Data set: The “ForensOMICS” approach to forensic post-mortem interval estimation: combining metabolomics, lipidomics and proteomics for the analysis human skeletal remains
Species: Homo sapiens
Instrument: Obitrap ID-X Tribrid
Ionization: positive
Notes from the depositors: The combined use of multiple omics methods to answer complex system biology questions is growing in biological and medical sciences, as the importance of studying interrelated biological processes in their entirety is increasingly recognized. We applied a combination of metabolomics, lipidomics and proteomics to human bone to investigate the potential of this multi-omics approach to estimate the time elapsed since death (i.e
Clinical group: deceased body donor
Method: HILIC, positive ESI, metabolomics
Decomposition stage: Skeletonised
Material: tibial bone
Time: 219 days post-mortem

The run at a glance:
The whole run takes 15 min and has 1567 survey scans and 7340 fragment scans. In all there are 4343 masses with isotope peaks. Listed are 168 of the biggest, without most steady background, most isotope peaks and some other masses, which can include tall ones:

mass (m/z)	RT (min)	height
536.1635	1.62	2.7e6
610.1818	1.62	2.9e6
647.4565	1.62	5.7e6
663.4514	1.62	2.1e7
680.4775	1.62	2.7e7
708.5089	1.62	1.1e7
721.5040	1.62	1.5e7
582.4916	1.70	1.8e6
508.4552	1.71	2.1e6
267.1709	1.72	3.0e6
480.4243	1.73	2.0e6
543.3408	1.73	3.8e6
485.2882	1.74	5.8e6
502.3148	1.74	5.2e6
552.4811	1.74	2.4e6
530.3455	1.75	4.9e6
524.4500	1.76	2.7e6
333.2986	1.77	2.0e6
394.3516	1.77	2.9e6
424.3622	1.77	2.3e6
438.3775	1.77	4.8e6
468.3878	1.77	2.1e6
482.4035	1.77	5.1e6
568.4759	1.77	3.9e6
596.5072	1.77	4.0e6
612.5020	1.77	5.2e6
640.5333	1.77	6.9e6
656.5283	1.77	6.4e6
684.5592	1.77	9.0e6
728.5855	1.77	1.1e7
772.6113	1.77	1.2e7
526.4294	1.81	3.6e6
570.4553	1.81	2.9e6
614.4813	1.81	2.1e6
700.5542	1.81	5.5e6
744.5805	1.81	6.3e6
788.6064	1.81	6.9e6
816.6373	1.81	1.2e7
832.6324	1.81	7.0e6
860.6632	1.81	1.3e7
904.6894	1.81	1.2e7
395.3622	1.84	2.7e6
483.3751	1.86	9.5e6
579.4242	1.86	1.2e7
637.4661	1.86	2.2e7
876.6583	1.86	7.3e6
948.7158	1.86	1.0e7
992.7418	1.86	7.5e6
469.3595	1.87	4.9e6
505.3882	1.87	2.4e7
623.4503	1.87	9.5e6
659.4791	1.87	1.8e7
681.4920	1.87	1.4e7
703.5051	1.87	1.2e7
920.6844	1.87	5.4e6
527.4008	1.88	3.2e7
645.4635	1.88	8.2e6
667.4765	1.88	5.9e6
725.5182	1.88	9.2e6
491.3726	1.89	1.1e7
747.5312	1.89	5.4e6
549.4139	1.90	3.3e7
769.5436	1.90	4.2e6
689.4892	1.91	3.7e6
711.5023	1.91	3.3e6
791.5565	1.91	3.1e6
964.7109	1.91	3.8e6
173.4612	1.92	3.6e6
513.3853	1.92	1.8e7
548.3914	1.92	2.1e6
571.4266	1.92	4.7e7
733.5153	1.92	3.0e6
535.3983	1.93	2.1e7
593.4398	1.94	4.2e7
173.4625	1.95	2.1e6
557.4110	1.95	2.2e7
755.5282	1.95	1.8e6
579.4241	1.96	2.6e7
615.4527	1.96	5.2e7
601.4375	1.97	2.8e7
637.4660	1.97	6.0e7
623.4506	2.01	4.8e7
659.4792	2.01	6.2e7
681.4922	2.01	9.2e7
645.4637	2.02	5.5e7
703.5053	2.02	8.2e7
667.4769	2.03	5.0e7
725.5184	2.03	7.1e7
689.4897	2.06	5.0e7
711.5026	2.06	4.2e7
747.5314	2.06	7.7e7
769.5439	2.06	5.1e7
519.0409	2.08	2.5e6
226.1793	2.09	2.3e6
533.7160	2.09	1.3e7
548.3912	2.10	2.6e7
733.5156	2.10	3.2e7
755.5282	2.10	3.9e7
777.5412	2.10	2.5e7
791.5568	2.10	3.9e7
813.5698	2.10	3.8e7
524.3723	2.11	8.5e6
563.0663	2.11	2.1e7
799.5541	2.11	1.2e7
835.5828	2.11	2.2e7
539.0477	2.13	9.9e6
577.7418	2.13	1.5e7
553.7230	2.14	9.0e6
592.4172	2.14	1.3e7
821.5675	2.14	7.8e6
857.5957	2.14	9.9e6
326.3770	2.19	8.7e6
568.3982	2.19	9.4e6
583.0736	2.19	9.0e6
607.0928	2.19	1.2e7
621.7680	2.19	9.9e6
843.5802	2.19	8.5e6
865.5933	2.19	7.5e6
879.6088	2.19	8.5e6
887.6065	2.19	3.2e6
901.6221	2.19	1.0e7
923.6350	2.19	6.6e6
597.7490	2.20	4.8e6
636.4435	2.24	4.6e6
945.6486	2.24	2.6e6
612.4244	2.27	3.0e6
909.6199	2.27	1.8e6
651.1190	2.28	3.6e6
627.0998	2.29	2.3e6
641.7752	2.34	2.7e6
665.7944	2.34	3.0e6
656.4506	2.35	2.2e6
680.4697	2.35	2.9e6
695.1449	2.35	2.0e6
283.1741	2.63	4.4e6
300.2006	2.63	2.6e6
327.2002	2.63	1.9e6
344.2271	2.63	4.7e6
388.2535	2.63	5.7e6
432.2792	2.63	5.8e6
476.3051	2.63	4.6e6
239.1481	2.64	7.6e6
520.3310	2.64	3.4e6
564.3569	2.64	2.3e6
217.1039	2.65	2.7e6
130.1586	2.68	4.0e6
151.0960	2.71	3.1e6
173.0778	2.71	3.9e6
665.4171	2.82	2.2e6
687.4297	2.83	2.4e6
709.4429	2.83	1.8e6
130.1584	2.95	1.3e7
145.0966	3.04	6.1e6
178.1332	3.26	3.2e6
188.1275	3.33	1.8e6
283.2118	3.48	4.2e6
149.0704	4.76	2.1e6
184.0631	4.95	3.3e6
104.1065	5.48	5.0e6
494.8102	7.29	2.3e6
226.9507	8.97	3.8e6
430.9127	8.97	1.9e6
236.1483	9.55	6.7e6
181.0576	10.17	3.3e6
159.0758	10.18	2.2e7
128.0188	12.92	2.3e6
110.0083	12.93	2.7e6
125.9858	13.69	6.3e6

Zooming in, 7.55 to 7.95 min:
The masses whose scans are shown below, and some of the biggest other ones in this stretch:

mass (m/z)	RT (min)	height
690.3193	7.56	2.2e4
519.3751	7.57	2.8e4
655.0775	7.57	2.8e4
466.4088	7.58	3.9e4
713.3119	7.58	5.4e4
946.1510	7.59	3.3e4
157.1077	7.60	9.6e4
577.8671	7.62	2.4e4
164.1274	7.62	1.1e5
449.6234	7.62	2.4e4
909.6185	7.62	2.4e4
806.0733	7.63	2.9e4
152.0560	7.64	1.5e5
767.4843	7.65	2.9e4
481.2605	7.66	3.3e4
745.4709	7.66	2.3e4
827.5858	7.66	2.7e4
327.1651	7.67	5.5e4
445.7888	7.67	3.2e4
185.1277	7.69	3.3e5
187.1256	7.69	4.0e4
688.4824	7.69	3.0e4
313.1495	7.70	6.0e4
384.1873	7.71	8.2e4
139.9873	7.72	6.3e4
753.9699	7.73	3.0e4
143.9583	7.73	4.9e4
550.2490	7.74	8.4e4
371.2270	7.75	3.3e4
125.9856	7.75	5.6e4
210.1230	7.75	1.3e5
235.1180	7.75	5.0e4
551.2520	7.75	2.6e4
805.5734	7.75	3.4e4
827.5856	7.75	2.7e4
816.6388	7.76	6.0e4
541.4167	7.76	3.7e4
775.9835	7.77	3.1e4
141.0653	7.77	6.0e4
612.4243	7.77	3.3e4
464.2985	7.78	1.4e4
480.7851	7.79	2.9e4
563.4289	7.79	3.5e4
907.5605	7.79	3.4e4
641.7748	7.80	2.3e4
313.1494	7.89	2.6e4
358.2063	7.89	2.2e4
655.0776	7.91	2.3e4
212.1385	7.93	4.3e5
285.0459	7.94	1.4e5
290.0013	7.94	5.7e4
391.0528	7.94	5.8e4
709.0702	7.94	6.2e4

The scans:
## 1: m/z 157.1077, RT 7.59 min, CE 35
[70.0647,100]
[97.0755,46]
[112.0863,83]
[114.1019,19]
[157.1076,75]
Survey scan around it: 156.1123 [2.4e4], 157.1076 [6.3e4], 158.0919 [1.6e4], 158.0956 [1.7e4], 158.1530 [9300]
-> The ion is C6H13N4O+. Confidence 1.00. Class: Carboxylic acids and derivatives.
Annotated peaks: 157.1076: precursor; 114.1019: C5H12N3+ (loss of HNCO); 112.0863: C5H10N3+ (loss of CH3NO); 97.0755: C5H9N2+ (loss of CH4N2O); 70.0647: C4H8N+ (loss of C2H5N3O)

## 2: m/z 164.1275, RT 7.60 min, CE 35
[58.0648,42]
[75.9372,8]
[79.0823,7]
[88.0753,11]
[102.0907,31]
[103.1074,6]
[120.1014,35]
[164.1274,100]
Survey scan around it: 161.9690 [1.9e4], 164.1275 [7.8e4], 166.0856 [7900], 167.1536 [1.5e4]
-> [M]+ of C7H18NO3, probably tris(2-hydroxyethyl)-methylazanium, C[N+](CCO)(CCO)CCO. Confidence 0.74. Class: Organonitrogen compounds.
Candidates for C7H18NO3 [M]+, with the chance of each: tris(2-hydroxyethyl)-methylazanium, C[N+](CCO)(CCO)CCO 74%; not listed 26%
Annotated peaks: 164.1274: precursor; 120.1014: C5H14NO2+ (loss of C2H4O); 102.0907: C5H12NO+ (loss of C2H6O2); 88.0753: C4H10NO+ (loss of C3H8O2); 58.0648: C3H8N+

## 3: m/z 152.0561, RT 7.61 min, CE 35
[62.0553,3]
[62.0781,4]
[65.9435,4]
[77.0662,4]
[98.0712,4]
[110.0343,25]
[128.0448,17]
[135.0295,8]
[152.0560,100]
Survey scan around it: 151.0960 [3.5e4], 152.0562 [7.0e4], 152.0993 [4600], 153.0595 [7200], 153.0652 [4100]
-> The ion is C5H6N5O+.

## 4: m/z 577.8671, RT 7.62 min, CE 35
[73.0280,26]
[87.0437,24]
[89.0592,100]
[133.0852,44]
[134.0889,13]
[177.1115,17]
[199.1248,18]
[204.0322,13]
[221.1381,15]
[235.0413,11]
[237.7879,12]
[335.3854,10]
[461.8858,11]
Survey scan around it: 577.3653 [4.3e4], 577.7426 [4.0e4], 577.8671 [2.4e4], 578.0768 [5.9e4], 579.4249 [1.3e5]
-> No confident formula. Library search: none. The spectrum may be mixed.

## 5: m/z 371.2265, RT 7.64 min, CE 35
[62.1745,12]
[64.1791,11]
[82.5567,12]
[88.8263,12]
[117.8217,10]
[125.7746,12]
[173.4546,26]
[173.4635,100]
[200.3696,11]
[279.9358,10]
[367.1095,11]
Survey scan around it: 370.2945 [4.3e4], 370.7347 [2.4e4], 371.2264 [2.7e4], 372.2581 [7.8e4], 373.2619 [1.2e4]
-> Tentative composition C16H35O9+. May be an in-source fragment. Some main peaks are unassigned, so the spectrum may be mixed.

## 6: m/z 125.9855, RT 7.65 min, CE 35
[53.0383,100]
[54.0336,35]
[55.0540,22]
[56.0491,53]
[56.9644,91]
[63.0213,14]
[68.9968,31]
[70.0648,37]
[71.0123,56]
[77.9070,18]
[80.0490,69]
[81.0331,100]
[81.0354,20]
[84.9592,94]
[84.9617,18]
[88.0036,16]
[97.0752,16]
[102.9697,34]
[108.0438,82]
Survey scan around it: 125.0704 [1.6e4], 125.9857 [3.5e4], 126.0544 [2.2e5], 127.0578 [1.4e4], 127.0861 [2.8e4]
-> No confident formula. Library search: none. The spectrum may be mixed.

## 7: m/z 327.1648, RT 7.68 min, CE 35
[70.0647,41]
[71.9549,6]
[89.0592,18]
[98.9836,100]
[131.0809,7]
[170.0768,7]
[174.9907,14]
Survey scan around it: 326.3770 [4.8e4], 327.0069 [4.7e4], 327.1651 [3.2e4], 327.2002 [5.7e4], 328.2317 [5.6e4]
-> No confident formula. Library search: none. The spectrum may be mixed.

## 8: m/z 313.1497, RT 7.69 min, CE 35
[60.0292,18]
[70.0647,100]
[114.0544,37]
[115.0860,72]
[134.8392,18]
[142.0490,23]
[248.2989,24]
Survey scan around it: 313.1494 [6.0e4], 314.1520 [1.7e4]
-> Likely formula C13H20N4O5 ([M+H]+, ion C13H21N4O5+). Confidence 0.95. Class: Carboxylic acids and derivatives.
Candidates for C13H20N4O5 [M+H]+, with the chance of each: NC(=O)C1CCCN1C(=O)CNC(=O)C1CC(O)CN1C=O (in silico) 20%; not listed 80%
Annotated peaks: 142.0490: C6H8NO3+; 115.0860: C5H11N2O+; 114.0544: C5H8NO2+; 70.0647: C4H8N+

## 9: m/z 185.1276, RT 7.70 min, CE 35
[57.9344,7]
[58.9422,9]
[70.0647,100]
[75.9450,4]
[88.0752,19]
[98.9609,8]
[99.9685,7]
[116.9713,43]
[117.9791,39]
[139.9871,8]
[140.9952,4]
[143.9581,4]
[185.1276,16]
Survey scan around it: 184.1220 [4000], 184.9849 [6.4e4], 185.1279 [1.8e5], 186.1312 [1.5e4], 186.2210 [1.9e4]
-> Likely formula C9H16N2O2 ([M+H]+, ion C9H17N2O2+). Confidence 0.95. Class: Carboxylic acids and derivatives.
Candidates for C9H16N2O2 [M+H]+, with the chance of each: morpholin-4-yl(pyrrolidin-2-yl)methanone, O=C(C1CCCN1)N1CCOCC1 28%; not listed 72%
Annotated peaks: 185.1276: precursor; 88.0752: C4H10NO+ (loss of C5H7NO); 70.0647: C4H8N+

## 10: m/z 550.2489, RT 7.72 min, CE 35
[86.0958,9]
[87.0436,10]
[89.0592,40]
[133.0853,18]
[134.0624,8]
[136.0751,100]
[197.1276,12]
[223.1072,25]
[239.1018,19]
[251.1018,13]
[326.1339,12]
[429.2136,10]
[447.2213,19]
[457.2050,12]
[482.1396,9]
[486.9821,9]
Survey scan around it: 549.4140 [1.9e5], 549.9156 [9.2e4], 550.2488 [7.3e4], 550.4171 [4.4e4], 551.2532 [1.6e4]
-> Likely formula C25H35N5O9 ([M+H]+, ion C25H36N5O9+). Confidence 0.90. Class: Polypeptides. The spectrum may be mixed.
Annotated peaks: 457.2050: C23H29N4O6+ (loss of C2H7NO3); 447.2213: C22H31N4O6+; 251.1018: C12H15N2O4+; 239.1018: C11H15N2O4+; 223.1072: C11H15N2O3+; 197.1276: C10H17N2O2+; 136.0751: C8H10NO+; 133.0853: C6H13O3+; 89.0592: C4H9O2+; 87.0436: C4H7O2+; 86.0958: C5H12N+

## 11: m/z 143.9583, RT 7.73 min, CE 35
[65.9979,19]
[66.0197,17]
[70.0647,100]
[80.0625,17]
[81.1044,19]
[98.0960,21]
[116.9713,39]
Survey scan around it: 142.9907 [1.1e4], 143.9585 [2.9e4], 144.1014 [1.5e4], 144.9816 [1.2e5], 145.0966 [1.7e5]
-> Reads as inorganic or metal-containing ion. This scan alone may not settle the call. Confidence 0.78.

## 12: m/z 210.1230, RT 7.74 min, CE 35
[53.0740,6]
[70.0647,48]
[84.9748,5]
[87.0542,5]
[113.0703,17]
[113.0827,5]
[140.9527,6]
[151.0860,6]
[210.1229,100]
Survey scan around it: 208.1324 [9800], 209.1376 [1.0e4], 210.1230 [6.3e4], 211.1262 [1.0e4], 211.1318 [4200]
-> Likely formula C10H15N3O2 ([M+H]+, ion C10H16N3O2+). Confidence 0.86.
Annotated peaks: 210.1229: precursor; 151.0860: C8H11N2O+ (loss of C2H5NO); 113.0703: C5H9N2O+ (loss of C5H7NO); 87.0542: C3H7N2O+; 70.0647: C4H8N+

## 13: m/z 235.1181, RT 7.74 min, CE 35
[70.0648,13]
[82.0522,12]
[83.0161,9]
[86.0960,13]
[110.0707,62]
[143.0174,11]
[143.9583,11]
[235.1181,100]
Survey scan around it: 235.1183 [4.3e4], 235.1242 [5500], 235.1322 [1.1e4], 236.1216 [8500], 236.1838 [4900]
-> Cyclo(his-pro), O=C1C(Cc2cnc[nH]2)N=C(O)C2CCCN12; C11H14N4O2, [M+H]+. No standard was run. Confidence 0.91. Class: Carboxylic acids and derivatives.
Candidates for C11H14N4O2 [M+H]+, with the chance of each: Cyclo(his-pro), O=C1C(Cc2cnc[nH]2)N=C(O)C2CCCN12 91%; not listed 9%
Annotated peaks: 235.1181: precursor; 110.0707: C5H8N3+ histidine immonium; 86.0960: C5H12N+; 70.0648: C4H8N+ pyrrolinium (proline/pyrrolidine immonium)

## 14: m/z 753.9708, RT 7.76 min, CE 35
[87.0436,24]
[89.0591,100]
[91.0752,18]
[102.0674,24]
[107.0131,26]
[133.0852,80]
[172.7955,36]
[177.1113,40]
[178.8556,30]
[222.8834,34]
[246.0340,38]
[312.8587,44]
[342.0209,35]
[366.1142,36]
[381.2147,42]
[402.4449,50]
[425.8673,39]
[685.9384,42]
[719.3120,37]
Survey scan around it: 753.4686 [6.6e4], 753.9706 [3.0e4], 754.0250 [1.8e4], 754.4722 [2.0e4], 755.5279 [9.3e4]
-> No confident formula. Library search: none. The spectrum may be mixed.

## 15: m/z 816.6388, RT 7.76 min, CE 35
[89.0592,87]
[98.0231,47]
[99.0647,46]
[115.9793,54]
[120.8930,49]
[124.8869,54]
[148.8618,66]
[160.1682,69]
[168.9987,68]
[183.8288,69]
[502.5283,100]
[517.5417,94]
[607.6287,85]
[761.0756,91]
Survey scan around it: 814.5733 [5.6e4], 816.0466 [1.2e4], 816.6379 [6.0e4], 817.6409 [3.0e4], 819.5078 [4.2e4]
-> Tentative composition C42H90NO13+. This scan alone may not settle the call.

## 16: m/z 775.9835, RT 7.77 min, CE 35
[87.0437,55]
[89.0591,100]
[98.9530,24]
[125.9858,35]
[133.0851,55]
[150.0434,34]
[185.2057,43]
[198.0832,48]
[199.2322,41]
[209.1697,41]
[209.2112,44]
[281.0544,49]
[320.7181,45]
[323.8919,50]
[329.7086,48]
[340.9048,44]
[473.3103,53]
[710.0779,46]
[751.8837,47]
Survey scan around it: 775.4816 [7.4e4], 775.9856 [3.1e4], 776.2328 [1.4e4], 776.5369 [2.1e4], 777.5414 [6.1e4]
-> No confident formula. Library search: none. The spectrum may be mixed.

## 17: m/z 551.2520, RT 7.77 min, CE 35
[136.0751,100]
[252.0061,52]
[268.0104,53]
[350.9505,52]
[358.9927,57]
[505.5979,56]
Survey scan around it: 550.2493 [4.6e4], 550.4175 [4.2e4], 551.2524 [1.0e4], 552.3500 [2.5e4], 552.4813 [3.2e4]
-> The ion is C25H36N5O9+. The selected precursor is its M+1 isotope peak.

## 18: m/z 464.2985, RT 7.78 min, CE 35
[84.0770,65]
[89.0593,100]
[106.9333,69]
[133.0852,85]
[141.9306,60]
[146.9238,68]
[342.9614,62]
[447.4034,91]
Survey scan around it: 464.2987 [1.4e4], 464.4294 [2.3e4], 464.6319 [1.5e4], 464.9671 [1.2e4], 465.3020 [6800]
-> The ion is C26H42NO6+. This scan alone may not settle the call. Some main peaks are unassigned, so the spectrum may be mixed. The spectrum may be mixed.

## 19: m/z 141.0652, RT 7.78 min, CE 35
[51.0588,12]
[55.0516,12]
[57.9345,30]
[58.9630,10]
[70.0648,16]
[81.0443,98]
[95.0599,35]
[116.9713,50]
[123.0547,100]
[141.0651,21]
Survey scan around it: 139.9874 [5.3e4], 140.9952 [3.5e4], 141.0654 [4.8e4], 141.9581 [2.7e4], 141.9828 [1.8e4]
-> Tentatively imidazole propionate, O=C(O)CCc1c[nH]cn1 (C6H8N2O2, [M+H]+). Confidence 0.51. Class: Azoles. The spectrum may be mixed.
Candidates for C6H8N2O2 [M+H]+, with the chance of each: imidazole propionate, O=C(O)CCc1c[nH]cn1 51%; 2-(1,2-dihydropyrazin-2-yl)acetic acid, O=C(O)CC1C=NC=CN1 5%; not listed 44%
Annotated peaks: 141.0651: precursor; 123.0547: C6H7N2O+ (loss of H2O); 95.0599: C5H7N2+ (loss of CH2O2); 81.0443: C4H5N2+ (loss of C2H4O2); 70.0648: C4H8N+ (loss of C2HNO2)

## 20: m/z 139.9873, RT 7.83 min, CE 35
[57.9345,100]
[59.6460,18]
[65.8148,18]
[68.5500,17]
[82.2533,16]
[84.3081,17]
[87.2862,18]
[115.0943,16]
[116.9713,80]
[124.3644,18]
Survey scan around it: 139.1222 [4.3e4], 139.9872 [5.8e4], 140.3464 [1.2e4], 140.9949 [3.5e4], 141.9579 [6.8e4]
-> Reads as inorganic or metal-containing ion. This scan alone may not settle the call. Confidence 0.78.

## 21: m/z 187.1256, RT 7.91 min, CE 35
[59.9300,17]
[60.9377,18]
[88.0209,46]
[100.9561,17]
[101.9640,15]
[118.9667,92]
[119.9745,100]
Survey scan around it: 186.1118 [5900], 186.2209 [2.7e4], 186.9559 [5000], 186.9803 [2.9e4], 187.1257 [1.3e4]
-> Tentative composition C9H19N2S+. Some main peaks are unassigned, so the spectrum may be mixed. The spectrum may be mixed.

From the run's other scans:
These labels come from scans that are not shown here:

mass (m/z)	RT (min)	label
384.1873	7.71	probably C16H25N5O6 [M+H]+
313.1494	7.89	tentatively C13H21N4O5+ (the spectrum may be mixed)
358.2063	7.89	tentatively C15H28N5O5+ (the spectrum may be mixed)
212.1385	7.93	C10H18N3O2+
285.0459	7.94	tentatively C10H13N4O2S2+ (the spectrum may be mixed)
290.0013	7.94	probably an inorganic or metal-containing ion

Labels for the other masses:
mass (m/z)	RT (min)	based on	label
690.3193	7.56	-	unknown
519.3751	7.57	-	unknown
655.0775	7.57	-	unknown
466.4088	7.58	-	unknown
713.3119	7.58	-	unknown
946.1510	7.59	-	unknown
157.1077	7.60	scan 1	C6H13N4O+
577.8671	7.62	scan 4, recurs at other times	unknown (perhaps background, or a peak's tail)
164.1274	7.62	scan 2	likely tris(2-hydroxyethyl)-methylazanium, C7H18NO3 [M]+, usually a lab contaminant
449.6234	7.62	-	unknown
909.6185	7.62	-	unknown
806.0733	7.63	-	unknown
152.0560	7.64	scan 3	probably C5H6N5O+
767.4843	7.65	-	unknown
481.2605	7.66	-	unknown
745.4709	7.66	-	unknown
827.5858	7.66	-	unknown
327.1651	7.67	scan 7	unknown
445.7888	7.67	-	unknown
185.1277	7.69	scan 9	probably C9H16N2O2 [M+H]+
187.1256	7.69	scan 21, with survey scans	probably an isotope peak of 185.1277, and not the ion that its scan alone suggests
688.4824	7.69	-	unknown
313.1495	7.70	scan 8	probably C13H20N4O5 [M+H]+
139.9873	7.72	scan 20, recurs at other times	probably an inorganic or metal-containing ion (perhaps background, or a peak's tail)
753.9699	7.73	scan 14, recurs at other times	unknown (perhaps background, or a peak's tail)
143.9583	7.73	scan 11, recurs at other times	probably an inorganic or metal-containing ion (perhaps background, or a peak's tail)
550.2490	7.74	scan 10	probably C25H35N5O9 [M+H]+ (the spectrum may be mixed)
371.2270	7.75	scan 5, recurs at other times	tentatively C16H35O9+ (the spectrum may be mixed) (perhaps background, or a peak's tail)
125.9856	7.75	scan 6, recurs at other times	unknown (perhaps background, or a peak's tail)
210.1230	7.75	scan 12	probably C10H15N3O2 [M+H]+
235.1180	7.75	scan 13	Cyclo(his-pro), C11H14N4O2 [M+H]+
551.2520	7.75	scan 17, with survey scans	probably an isotope peak of 550.2490
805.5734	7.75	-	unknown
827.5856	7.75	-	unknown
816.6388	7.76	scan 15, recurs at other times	tentatively C42H90NO13+ (perhaps background, or a peak's tail)
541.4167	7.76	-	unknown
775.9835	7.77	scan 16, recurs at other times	unknown (perhaps background, or a peak's tail)
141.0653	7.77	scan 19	tentatively imidazole propionate, C6H8N2O2 [M+H]+ (the spectrum may be mixed)
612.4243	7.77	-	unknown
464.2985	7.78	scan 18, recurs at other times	probably C26H42NO6+ (the spectrum may be mixed) (perhaps background, or a peak's tail)
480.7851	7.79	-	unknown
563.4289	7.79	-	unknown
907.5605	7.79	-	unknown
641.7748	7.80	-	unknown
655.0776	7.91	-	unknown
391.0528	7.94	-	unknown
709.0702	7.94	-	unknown